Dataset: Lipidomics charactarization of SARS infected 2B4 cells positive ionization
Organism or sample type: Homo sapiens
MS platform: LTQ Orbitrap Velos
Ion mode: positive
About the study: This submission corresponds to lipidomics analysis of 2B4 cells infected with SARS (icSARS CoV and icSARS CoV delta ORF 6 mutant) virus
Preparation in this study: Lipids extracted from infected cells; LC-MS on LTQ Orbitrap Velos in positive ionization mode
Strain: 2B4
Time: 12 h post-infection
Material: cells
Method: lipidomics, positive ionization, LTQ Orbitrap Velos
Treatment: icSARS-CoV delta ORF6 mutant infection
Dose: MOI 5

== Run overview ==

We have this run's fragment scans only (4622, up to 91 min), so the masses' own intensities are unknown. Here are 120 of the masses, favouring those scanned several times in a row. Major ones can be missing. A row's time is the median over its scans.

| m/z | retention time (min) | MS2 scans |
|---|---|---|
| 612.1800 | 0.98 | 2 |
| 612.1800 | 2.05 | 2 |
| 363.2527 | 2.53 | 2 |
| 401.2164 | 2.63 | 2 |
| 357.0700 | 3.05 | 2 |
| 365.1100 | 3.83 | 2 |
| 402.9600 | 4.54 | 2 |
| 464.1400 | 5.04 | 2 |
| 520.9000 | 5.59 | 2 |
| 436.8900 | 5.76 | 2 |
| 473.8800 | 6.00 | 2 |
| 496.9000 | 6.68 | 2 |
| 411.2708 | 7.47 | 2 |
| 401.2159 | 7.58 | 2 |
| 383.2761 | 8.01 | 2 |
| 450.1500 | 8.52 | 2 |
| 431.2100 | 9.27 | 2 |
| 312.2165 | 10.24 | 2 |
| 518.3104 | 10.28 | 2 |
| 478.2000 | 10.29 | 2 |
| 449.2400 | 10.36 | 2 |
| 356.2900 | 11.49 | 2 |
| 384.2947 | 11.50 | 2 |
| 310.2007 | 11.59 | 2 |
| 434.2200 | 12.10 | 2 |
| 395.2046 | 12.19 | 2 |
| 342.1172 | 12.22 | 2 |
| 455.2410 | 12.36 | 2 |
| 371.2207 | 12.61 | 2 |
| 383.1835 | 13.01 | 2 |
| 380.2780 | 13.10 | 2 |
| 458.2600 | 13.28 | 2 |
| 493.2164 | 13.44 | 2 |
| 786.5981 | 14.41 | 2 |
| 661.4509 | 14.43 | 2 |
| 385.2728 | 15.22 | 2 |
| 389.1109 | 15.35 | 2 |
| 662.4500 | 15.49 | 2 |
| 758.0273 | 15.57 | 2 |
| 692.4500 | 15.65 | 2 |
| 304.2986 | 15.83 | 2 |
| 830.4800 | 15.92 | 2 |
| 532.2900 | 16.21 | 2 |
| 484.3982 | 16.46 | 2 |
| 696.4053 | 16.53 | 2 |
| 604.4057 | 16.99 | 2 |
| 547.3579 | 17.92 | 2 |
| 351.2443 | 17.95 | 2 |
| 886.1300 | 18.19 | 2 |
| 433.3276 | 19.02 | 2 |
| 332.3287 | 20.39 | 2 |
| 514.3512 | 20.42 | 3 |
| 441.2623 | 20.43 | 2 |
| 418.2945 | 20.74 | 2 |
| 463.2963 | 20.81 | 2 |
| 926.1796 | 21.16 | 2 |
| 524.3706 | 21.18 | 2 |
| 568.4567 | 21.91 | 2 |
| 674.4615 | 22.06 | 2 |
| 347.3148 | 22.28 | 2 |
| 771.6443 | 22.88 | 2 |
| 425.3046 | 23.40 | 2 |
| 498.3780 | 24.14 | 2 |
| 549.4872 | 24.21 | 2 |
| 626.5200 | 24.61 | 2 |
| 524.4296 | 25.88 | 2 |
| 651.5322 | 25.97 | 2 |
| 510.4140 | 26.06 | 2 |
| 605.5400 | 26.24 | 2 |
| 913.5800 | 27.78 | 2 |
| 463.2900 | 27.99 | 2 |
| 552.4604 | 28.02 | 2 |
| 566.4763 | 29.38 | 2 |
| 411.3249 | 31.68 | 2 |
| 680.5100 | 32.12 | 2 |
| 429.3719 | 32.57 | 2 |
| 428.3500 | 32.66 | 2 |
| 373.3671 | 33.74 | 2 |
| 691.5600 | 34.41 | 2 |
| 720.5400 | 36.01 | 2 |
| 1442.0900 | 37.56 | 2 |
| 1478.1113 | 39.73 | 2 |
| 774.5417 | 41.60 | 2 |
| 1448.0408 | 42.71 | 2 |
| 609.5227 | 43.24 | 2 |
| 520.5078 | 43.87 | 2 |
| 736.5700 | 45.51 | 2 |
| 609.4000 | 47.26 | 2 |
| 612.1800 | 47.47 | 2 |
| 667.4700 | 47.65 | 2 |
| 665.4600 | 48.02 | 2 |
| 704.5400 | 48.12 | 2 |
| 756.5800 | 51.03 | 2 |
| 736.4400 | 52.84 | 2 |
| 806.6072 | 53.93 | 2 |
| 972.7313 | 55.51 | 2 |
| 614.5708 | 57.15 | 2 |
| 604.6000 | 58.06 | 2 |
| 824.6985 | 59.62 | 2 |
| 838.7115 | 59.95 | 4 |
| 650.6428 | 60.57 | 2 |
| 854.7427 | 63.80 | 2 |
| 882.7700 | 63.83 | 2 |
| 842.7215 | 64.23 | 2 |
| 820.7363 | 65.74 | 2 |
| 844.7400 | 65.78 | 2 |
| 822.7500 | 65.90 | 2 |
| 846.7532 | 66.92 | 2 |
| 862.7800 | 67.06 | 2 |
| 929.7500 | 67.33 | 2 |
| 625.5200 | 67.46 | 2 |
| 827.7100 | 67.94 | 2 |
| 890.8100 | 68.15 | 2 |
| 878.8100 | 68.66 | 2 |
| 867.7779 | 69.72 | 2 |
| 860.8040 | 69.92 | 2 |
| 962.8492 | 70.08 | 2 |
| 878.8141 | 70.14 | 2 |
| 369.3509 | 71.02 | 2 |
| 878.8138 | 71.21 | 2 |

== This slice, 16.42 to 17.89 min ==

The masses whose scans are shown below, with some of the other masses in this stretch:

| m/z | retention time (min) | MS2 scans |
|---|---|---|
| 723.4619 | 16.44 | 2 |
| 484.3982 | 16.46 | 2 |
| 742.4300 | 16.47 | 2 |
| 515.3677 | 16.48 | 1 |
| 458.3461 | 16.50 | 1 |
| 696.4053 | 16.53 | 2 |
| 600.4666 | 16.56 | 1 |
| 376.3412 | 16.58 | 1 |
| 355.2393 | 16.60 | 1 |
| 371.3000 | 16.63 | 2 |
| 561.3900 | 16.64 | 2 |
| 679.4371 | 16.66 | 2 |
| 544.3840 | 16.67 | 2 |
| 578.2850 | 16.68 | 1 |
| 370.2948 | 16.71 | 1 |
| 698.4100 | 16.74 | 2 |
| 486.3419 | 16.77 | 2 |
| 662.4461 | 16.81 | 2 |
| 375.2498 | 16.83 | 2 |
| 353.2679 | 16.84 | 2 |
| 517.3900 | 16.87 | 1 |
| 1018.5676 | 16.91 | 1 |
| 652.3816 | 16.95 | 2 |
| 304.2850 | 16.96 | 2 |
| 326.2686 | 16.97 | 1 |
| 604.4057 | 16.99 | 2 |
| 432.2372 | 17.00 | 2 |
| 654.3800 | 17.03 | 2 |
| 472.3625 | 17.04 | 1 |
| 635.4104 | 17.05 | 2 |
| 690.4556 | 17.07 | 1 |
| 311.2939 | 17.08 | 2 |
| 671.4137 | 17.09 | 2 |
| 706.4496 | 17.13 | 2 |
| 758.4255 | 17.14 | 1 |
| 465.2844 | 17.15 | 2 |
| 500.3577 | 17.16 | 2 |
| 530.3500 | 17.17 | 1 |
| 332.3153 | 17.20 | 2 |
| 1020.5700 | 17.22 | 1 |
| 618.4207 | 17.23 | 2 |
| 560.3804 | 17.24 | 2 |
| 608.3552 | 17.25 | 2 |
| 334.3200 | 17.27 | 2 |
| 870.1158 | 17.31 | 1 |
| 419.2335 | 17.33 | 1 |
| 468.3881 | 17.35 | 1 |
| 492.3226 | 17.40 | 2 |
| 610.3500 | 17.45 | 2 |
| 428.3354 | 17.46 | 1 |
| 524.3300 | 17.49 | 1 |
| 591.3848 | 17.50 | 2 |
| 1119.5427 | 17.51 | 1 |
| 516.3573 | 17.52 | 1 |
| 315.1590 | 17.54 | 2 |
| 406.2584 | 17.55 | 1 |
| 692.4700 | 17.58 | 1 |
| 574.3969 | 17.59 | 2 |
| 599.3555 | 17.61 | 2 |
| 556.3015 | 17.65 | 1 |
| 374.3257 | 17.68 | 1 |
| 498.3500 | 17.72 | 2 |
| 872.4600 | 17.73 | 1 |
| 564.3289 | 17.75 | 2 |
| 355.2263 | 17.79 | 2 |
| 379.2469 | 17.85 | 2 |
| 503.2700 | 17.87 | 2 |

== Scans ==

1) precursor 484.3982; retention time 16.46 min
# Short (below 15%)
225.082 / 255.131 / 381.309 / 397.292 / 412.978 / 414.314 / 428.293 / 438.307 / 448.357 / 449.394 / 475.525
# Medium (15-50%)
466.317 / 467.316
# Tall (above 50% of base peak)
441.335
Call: Tentative composition C28H54NO5+. This scan alone may not settle the call. Much of the strong signal is not assigned to this ion.

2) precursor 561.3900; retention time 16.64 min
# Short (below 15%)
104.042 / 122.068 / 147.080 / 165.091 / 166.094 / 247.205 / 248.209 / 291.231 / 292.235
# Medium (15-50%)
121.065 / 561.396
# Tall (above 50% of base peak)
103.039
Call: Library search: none. Tentative formulas, best first: C32H53N2O6+ 0.11. Small ions: 121.065 C8H9O+, 103.039 C4H7O3+.

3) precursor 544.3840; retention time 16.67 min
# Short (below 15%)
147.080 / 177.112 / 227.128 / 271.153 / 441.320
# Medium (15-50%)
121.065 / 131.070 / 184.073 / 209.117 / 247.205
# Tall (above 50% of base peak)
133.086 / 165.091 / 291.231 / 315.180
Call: C29H54NO8+; most likely C29H50O8 as [M+NH4]+. No structure assigned.
Structure candidates for C29H50O8 [M+NH4]+, most likely first:
- CCCCCCCCCc1ccc(OCCOCCOCCOCCOCCOCCC(=O)OC)cc1, p=38%
- CCCCCCCCCc1ccc(OCCOCCOCCOCCOCCOCCCC(=O)O)cc1, p=6%
- none of these, p=56%
Annotated peaks:
- 121.065 C8H9O+
- 131.070 C6H11O3+
- 147.080 C10H11O+
- 165.091 C10H13O2+
- 209.117 C12H17O3+
- 227.128 C12H19O4+
- 247.205 C17H27O+
- 271.153 C14H23O5+
- 291.231 C19H31O2+
- 315.180 C16H27O6+
- 441.320 C25H45O6+

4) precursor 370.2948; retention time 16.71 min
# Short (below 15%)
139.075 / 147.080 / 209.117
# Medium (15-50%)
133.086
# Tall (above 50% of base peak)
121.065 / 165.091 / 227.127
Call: C21H40NO4+; most likely C21H36O4 as [M+NH4]+. No structure assigned. Class: Phenol ethers.
Structure candidates for C21H36O4 [M+NH4]+, most likely first:
- CCCCCCC(C)(C)c1ccc(OCCOCCOCCO)cc1, p=29%
- none of these, p=71%
Annotated peaks:
- 121.065 C8H9O+
- 139.075 C8H11O2+
- 147.080 C10H11O+
- 165.091 C10H13O2+
- 227.127 C12H19O4+

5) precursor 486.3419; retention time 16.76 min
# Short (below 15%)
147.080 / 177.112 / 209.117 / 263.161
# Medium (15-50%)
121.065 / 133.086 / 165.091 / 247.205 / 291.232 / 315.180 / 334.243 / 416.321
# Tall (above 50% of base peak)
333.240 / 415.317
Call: C26H48NO7+; most likely C26H44O7 as [M+NH4]+. No structure assigned. Much of the strong signal is not assigned to this ion.

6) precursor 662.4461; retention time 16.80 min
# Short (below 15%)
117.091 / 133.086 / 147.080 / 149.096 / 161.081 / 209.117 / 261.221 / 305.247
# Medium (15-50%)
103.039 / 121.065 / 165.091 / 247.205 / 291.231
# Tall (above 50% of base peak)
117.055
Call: [M+NH4]+ of C34H60O11; a weak lead is CCCCCCCCCc1ccc(OCCOCCOCCOCCOCCOCCOCCOCCOCC(=O)OC)cc1 or something close to it. Class: Phenol ethers.
Structure candidates for C34H60O11 [M+NH4]+, most likely first:
- CCCCCCCCCc1ccc(OCCOCCOCCOCCOCCOCCOCCOCCOCC(=O)OC)cc1, p=41%
- CCCCCCCCCc1ccc(OCCOCCOCCOCCOCCOCCOCCOCCOCCC(=O)O)cc1, p=17%
- none of these, p=42%
Annotated peaks:
- 103.039 C4H7O3+
- 117.055 C5H9O3+
- 117.091 C6H13O2+
- 121.065 C8H9O+
- 133.086 C6H13O3+
- 147.080 C10H11O+
- 149.096 C10H13O+
- 161.081 C7H13O4+
- 165.091 C10H13O2+
- 209.117 C12H17O3+
- 247.205 C17H27O+
- 261.221 C18H29O+
- 291.231 C19H31O2+
- 305.247 C20H33O2+

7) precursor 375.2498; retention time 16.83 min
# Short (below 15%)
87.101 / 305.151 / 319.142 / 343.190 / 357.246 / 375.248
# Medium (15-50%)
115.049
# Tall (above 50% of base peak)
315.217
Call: Composition C21H36NaO4+; not identified further. This ion alone may not settle the call. Much of the strong signal is not assigned to this ion.

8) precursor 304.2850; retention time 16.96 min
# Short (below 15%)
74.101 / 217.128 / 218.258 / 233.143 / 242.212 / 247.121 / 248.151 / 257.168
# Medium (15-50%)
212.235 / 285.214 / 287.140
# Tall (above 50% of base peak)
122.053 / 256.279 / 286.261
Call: Composition C17H38NO3+; not identified further. This scan alone may not settle the call. Much of the strong signal is not assigned to this ion.

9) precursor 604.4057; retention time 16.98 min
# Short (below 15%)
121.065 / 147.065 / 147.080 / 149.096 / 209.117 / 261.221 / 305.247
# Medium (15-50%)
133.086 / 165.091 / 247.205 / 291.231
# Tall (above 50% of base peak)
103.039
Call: [M+NH4]+ of C31H54O10; a weak lead is CCCCCCCCCc1ccc(OCCOCCOCCOCCOCCOCCOCCOCC(=O)O)cc1 or something close to it.
Structure candidates for C31H54O10 [M+NH4]+, most likely first:
- CCCCCCCCCc1ccc(OCCOCCOCCOCCOCCOCCOCCOCC(=O)O)cc1, p=38%
- CCC(C)CCC(CC)c1ccc(OCCOCCOCCOCCOCCOCCOCCOCC(=O)O)cc1, p=6%
- none of these, p=56%
Annotated peaks:
- 103.039 C4H7O3+
- 121.065 C8H9O+
- 133.086 C6H13O3+
- 147.065 C6H11O4+
- 147.080 C10H11O+
- 149.096 C10H13O+
- 165.091 C10H13O2+
- 209.117 C12H17O3+
- 247.205 C17H27O+
- 261.221 C18H29O+
- 291.231 C19H31O2+
- 305.247 C20H33O2+

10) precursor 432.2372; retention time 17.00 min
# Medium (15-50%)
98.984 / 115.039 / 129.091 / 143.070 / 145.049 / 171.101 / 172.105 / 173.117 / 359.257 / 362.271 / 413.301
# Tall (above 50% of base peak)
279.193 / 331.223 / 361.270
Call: Tentative composition C24H34NO6+. This scan alone may not settle the call.

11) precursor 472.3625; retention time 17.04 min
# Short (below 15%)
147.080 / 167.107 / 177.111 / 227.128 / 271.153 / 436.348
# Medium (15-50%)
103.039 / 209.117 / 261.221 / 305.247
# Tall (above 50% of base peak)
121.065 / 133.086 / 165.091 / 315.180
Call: C26H50NO6+; most likely C26H46O6 as [M+NH4]+. No structure assigned.
Structure candidates for C26H46O6 [M+NH4]+, most likely first:
- CCCCCCCCCCc1ccc(OCCOCCOCCOCCOCCO)cc1 (in silico), p=15%
- none of these, p=85%
Annotated peaks:
- 103.039 C4H7O3+
- 121.065 C8H9O+
- 147.080 C10H11O+
- 165.091 C10H13O2+
- 167.107 C10H15O2+
- 209.117 C12H17O3+
- 227.128 C12H19O4+
- 271.153 C14H23O5+
- 315.180 C16H27O6+

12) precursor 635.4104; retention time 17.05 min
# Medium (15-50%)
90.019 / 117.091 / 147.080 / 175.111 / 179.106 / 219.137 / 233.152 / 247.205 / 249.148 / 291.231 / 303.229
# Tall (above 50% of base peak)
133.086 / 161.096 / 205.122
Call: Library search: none. No formula scored well. Small ions: 133.086 C6H13O3+, 117.091 C6H13O2+. Often a marker: 133.086 (polyethylene glycol unit); isomers are possible.

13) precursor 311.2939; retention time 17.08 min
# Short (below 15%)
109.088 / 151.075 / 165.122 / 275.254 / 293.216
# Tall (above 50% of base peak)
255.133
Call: Composition C20H39O2+; not identified further. This scan alone may not settle the call. Much of the strong signal is not assigned to this ion.

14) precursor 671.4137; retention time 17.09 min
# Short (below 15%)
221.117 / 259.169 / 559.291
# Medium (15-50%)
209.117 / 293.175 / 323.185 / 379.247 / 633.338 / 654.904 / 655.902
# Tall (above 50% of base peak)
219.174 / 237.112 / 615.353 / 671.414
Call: Tentative composition C39H59O9+.
Structure candidates for C39H58O9 [M+H]+, most likely first:
- CC(C)(C)c1cc(CCC(=O)OCC(CO)(CO)COC(=O)C(=O)Cc2cc(C(C)(C)C)c(O)c(C(C)(C)C)c2)cc(C(C)(C)C)c1O (in silico), p=13%
- none of these, p=87%
Annotated peaks:
- 209.117 C12H17O3+
- 219.174 C15H23O+
- 221.117 C13H17O3+
- 237.112 C13H17O4+
- 259.169 C17H23O2+
- 293.175 C17H25O4+
- 323.185 C18H27O5+
- 379.247 C22H35O5+
- 559.291 C31H43O9+
- 615.353 C35H51O9+ (loss of C4H8)
- 671.414 precursor

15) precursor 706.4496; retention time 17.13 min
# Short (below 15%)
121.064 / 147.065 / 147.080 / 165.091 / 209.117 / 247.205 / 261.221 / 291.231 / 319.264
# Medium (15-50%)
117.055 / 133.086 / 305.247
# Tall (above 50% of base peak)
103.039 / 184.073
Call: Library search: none. No formula scored well. Small ions: 133.086 C6H13O3+, 117.055 C5H9O3+, 103.039 C4H7O3+. Often a marker: 133.086 (polyethylene glycol unit); isomers are possible.

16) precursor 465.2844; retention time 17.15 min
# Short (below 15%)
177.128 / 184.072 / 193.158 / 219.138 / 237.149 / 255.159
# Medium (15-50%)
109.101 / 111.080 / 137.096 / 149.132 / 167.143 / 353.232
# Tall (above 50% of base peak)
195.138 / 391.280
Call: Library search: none. No formula scored well. Small ions: 167.143 C11H19O+, 149.132 C11H17+, 137.096 C9H13O+, 111.080 C7H11O+, 109.101 C8H13+.

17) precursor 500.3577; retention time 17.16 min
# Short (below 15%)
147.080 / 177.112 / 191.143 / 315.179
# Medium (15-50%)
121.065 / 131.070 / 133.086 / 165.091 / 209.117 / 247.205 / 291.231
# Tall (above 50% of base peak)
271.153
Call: [M+NH4]+ of C27H46O7; a weak lead is CCCCCCCCCc1ccc(OCCOCCOCCOCCOCCC(=O)OC)cc1 or something close to it.
Structure candidates for C27H46O7 [M+NH4]+, most likely first:
- CCCCCCCCCc1ccc(OCCOCCOCCOCCOCCC(=O)OC)cc1, p=41%
- CCCCCCCCCc1ccc(OCCOCCOCCOCCOCCCC(=O)O)cc1, p=4%
- none of these, p=55%
Annotated peaks:
- 121.065 C8H9O+
- 131.070 C6H11O3+
- 147.080 C10H11O+
- 165.091 C10H13O2+
- 191.143 C13H19O+
- 209.117 C12H17O3+
- 247.205 C17H27O+
- 271.153 C14H23O5+
- 291.231 C19H31O2+
- 315.179 C16H27O6+

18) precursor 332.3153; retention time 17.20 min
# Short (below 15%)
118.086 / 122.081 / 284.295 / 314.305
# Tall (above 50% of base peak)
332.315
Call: Tentative composition C19H42NO3+.
Annotated peaks:
- 118.086 C5H12NO2+
- 122.081 C4H12NO3+
- 284.295 C18H38NO+ (loss of CH4O2)
- 314.305 C19H40NO2+ (loss of H2O)
- 332.315 precursor

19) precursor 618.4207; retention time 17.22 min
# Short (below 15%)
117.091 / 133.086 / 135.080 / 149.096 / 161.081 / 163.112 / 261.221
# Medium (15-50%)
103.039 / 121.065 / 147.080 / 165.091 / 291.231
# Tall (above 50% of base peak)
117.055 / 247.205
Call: [M+NH4]+ of C32H56O10; a weak lead is CCCCCCCCCc1ccc(OCCOCCOCCOCCOCCOCCOCCOCC(=O)OC)cc1 or something close to it.
Structure candidates for C32H56O10 [M+NH4]+, most likely first:
- CCCCCCCCCc1ccc(OCCOCCOCCOCCOCCOCCOCCOCC(=O)OC)cc1, p=35%
- CCCCCCCCCc1ccc(OCCOCCOCCOCCOCCOCCOCCOCCC(=O)O)cc1, p=7%
- none of these, p=58%
Annotated peaks:
- 103.039 C4H7O3+
- 117.055 C5H9O3+
- 117.091 C6H13O2+
- 121.065 C8H9O+
- 133.086 C6H13O3+
- 135.080 C9H11O+
- 147.080 C10H11O+
- 149.096 C10H13O+
- 161.081 C7H13O4+
- 163.112 C11H15O+
- 165.091 C10H13O2+
- 247.205 C17H27O+
- 261.221 C18H29O+
- 291.231 C19H31O2+

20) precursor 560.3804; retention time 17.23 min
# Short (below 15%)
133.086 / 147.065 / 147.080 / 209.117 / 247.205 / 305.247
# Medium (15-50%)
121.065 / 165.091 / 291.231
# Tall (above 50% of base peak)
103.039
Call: [M+NH4]+ of C29H50O9; a weak lead is CCCCCCCCCc1ccc(OCCOCCOCCOCCOCCOCCOCC(=O)O)cc1 or something close to it.
Structure candidates for C29H50O9 [M+NH4]+, most likely first:
- CCCCCCCCCc1ccc(OCCOCCOCCOCCOCCOCCOCC(=O)O)cc1, p=13%
- CCC(C)CCC(CC)c1ccc(OCCOCCOCCOCCOCCOCCOCC(=O)O)cc1, p=6%
- none of these, p=81%
Annotated peaks:
- 103.039 C4H7O3+
- 121.065 C8H9O+
- 133.086 C6H13O3+
- 147.065 C6H11O4+
- 147.080 C10H11O+
- 165.091 C10H13O2+
- 209.117 C12H17O3+
- 247.205 C17H27O+
- 291.231 C19H31O2+
- 305.247 C20H33O2+

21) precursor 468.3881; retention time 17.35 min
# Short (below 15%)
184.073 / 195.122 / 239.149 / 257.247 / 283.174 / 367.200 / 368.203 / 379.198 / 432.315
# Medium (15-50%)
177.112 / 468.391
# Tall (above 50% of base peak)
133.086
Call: C24H54NO7+; most likely C24H50O7 as [M+NH4]+. No structure assigned.
Structure candidates for C24H50O7 [M+NH4]+, most likely first:
- Hexaethylene glycol monododecyl ether, CCCCCCCCCCCCOCCOCCOCCOCCOCCOCCO, p=55%
- none of these, p=45%
Annotated peaks:
- 195.122 C8H19O5+
- 239.149 C10H23O6+
- 257.247 C16H33O2+
- 283.174 C12H27O7+
- 468.391 precursor

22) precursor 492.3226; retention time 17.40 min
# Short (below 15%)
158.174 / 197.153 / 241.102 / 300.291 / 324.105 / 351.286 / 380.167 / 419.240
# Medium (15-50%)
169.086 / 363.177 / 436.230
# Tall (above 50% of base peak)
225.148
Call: Tentative composition C28H47NO4P+. This scan alone may not settle the call.

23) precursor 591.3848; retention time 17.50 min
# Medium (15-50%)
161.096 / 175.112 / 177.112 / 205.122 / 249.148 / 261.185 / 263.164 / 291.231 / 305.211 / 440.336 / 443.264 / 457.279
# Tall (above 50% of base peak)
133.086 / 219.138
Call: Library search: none. Tentative formulas, best first: C29H55N2O10+ 0.21. Small ions: 133.086 C6H13O3+. Often a marker: 133.086 (polyethylene glycol unit); isomers are possible.

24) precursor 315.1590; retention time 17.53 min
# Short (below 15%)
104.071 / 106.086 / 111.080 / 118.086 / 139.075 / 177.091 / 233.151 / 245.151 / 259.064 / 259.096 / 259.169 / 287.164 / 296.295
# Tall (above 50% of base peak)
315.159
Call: Tentative composition C19H23O4+. This scan alone may not settle the call.

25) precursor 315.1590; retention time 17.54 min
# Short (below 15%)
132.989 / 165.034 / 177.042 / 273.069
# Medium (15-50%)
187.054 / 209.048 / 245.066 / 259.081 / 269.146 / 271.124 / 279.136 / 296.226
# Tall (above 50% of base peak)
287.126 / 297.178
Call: Tentative composition C19H23O4+. This scan alone may not settle the call.

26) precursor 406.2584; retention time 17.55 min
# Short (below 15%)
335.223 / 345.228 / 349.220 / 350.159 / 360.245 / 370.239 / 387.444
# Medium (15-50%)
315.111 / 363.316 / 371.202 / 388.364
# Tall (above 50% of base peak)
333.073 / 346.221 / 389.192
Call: Tentative composition C23H36NO5+. This scan alone may not settle the call. Much of the strong signal is not assigned to this ion.

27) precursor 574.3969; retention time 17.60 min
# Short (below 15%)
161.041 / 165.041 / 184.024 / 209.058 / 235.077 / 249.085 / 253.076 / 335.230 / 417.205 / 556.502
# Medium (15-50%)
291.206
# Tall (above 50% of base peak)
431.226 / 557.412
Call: Composition C30H56NO9+; not identified further. This scan alone may not settle the call.

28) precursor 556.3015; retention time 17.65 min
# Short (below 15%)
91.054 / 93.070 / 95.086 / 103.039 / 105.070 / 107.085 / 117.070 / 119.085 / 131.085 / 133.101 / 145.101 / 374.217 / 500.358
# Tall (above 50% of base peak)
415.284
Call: Composition C28H47NO8P+; not identified further.
Annotated peaks:
- 91.054 C7H7+
- 93.070 C7H9+
- 95.086 C7H11+
- 103.039 C4H7O3+
- 105.070 C8H9+
- 107.085 C8H11+
- 117.070 C9H9+
- 119.085 C9H11+
- 131.085 C10H11+
- 133.101 C10H13+
- 145.101 C11H13+
- 415.284 C26H39O4+

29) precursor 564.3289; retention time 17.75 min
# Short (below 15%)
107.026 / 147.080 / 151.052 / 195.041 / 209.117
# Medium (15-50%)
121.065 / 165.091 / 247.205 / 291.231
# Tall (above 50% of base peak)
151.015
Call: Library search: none. Tentative formulas, best first: C27H51NO9P+ 0.79. The first would be C27H50NO9P as [M+H]+. Under C27H51NO9P+: peaks explained: 291.231 C19H31O2+, 247.205 C17H27O+, 209.117 C12H17O3+, 195.041 C6H12O5P+, 165.091 C10H13O2+, 151.052 C5H12O3P+, 151.015 C4H8O4P+, 147.080 C10H11O+, 121.065 C8H9O+.

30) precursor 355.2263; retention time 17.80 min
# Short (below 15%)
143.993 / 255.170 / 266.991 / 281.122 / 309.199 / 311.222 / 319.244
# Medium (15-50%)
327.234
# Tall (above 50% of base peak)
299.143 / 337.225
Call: Tentative composition C23H31O3+. This scan alone may not settle the call. Much of the strong signal is not assigned to this ion.

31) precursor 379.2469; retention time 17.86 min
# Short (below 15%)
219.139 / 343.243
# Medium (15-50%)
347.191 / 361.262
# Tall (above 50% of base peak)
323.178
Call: Tentative composition C22H35O5+. This scan alone may not settle the call. Much of the strong signal is not assigned to this ion.

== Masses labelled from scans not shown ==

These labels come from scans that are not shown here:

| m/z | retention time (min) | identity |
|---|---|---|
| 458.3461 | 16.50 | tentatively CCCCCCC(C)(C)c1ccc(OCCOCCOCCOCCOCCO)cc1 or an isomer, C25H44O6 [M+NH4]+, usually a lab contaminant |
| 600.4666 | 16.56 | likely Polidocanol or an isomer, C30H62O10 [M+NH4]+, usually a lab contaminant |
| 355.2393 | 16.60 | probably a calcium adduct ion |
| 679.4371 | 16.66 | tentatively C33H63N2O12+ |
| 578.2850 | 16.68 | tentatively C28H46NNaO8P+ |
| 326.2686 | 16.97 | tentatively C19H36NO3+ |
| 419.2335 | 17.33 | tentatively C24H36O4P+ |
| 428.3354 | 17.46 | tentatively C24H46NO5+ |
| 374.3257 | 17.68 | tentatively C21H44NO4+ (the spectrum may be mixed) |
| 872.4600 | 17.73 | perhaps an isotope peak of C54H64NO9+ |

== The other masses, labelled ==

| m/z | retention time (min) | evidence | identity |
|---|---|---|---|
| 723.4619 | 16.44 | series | likely a PEG-type polymer or detergent, in a series with steps of C2H4O |
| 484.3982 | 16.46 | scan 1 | tentatively C28H54NO5+ (the spectrum may be mixed) |
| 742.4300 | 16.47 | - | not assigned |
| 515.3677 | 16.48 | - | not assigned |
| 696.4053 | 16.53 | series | likely a PEG-type polymer or detergent, in a series with steps of C2H4O |
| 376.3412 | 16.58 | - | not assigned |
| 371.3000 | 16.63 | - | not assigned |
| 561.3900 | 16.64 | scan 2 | not assigned |
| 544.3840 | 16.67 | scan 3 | probably C29H50O8 [M+NH4]+ |
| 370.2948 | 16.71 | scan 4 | probably C21H36O4 [M+NH4]+ |
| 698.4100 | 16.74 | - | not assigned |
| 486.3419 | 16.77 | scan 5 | probably C26H44O7 [M+NH4]+ (the spectrum may be mixed) |
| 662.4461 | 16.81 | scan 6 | tentatively CCCCCCCCCc1ccc(OCCOCCOCCOCCOCCOCCOCCOCCOCC(=O)OC)cc1 or an isomer, C34H60O11 [M+NH4]+, usually a lab contaminant |
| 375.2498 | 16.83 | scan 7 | probably C21H36NaO4+ (the spectrum may be mixed) |
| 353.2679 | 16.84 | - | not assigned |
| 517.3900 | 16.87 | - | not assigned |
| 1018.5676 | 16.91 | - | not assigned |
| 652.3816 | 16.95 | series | likely a PEG-type polymer or detergent, in a series with steps of C2H4O |
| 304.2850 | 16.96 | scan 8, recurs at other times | probably C17H38NO3+ (the spectrum may be mixed) (perhaps background, or a peak's tail) |
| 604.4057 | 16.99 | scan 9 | tentatively CCCCCCCCCc1ccc(OCCOCCOCCOCCOCCOCCOCCOCC(=O)O)cc1 or an isomer, C31H54O10 [M+NH4]+, usually a lab contaminant |
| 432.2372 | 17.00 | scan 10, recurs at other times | tentatively C24H34NO6+ (perhaps background, or a peak's tail) |
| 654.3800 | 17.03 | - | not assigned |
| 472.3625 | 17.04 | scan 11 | probably C26H46O6 [M+NH4]+ |
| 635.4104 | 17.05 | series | likely a PEG-type polymer or detergent, in a series with steps of C2H4O |
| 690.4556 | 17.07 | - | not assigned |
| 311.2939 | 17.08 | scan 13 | probably C20H39O2+ (the spectrum may be mixed) |
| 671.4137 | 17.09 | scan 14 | tentatively C39H59O9+ |
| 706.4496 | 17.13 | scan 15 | not assigned |
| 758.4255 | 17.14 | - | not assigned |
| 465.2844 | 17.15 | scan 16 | not assigned |
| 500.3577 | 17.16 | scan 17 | tentatively CCCCCCCCCc1ccc(OCCOCCOCCOCCOCCC(=O)OC)cc1 or an isomer, C27H46O7 [M+NH4]+, usually a lab contaminant |
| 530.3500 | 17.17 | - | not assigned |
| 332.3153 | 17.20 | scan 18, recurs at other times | tentatively C19H42NO3+ (perhaps background, or a peak's tail) |
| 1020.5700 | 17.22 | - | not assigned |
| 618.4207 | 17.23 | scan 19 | tentatively CCCCCCCCCc1ccc(OCCOCCOCCOCCOCCOCCOCCOCC(=O)OC)cc1 or an isomer, C32H56O10 [M+NH4]+, usually a lab contaminant |
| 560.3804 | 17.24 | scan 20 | tentatively CCCCCCCCCc1ccc(OCCOCCOCCOCCOCCOCCOCC(=O)O)cc1 or an isomer, C29H50O9 [M+NH4]+, usually a lab contaminant |
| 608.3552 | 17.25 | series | likely a PEG-type polymer or detergent, in a series with steps of C2H4O |
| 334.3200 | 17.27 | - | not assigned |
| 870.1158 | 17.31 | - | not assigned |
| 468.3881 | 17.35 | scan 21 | probably C24H50O7 [M+NH4]+ |
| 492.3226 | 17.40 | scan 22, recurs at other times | tentatively C28H47NO4P+ (perhaps background, or a peak's tail) |
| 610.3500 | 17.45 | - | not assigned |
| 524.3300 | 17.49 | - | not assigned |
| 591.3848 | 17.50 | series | likely a PEG-type polymer or detergent, in a series with steps of C2H4O |
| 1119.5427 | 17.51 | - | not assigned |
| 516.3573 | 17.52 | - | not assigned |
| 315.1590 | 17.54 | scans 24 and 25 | tentatively C19H23O4+ |
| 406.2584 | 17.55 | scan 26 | tentatively C23H36NO5+ (the spectrum may be mixed) |
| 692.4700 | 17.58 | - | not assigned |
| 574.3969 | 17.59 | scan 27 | probably C30H56NO9+ |
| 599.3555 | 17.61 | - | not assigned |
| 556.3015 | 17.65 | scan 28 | C28H47NO8P+ |
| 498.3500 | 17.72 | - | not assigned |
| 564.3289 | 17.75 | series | likely a PEG-type polymer or detergent, in a series with steps of C2H4O |
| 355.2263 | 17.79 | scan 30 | tentatively C23H31O3+ (the spectrum may be mixed) |
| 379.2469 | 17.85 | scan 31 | tentatively C22H35O5+ (the spectrum may be mixed) |
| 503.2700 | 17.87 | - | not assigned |